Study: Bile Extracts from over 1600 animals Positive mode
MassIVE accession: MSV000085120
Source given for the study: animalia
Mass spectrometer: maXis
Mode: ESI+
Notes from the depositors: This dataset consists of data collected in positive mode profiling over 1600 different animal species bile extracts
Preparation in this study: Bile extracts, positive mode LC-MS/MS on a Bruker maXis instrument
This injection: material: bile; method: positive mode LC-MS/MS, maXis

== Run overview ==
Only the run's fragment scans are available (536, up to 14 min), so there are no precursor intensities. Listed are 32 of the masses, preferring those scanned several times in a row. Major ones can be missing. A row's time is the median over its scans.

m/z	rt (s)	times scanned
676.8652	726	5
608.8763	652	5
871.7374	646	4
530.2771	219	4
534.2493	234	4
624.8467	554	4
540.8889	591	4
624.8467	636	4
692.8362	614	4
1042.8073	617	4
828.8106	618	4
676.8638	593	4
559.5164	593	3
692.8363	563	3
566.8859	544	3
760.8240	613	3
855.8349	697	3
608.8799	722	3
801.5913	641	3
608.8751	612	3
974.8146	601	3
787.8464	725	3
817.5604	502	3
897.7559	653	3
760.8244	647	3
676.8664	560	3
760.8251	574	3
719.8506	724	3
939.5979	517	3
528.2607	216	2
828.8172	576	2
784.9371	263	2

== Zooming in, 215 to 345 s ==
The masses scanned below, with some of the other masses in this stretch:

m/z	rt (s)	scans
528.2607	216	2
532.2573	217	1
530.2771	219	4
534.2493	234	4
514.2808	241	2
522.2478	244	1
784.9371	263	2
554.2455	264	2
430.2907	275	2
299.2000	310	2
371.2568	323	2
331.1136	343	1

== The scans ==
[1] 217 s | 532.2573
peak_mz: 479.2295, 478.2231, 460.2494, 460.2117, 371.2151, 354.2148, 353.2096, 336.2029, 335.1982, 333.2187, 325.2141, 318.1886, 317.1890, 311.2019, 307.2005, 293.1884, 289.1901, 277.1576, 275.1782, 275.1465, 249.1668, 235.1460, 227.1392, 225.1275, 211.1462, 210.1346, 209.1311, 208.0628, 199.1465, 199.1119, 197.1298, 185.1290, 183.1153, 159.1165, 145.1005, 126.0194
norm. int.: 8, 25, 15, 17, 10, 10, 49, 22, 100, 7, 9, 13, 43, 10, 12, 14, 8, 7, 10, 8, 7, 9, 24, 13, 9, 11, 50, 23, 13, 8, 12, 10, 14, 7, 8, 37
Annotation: Losses from the precursor: 3 H2O to 478.2231. Fragments with one fitting formula: 159.1165 C12H15+, 145.1005 C11H13+.

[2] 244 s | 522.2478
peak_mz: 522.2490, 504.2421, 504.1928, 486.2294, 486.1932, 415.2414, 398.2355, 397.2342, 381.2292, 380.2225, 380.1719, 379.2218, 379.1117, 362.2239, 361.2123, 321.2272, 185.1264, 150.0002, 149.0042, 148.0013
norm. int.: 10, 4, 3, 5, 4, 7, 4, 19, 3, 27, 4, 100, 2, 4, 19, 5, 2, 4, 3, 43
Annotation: Best ion formula, uncertain: C25H41NNaO7S+. Confidence 0.82.

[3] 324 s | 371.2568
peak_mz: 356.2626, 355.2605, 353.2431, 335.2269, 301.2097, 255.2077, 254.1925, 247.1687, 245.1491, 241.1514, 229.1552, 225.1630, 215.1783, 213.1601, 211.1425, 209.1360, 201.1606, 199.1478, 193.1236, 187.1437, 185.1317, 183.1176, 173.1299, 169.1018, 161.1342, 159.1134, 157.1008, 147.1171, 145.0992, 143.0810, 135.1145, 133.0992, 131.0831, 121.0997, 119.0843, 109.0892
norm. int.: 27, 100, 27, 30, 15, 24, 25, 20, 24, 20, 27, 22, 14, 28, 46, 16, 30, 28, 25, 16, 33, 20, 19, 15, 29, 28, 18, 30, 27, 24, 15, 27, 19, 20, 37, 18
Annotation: Composition C24H35O3+; not identified further.

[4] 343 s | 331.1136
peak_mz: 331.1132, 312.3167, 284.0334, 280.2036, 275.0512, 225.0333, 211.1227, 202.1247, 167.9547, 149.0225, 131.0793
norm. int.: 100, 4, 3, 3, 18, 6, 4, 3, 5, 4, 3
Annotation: Best ion formula, uncertain: C16H20NaO6+. Confidence 0.50.
Peaks:
- 149.0225 = C8H5O3+
- 225.0333 = C8H10NaO6+
- 275.0512 = C12H12NaO6+ (C4H8 lost)
- 331.1132 = C16H20NaO6+ precursor

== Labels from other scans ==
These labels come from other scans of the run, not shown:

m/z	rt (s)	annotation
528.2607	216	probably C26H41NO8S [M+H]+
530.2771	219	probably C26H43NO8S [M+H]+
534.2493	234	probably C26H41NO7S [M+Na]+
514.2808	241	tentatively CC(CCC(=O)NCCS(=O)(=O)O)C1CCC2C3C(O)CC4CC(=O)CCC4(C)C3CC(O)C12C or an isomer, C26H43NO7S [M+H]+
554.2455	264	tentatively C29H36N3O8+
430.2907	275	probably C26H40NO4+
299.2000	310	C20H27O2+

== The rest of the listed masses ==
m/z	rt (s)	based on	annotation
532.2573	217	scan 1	not assigned
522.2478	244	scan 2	tentatively C25H41NNaO7S+
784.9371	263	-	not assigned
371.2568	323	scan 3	probably C24H35O3+
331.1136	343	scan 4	tentatively C16H20NaO6+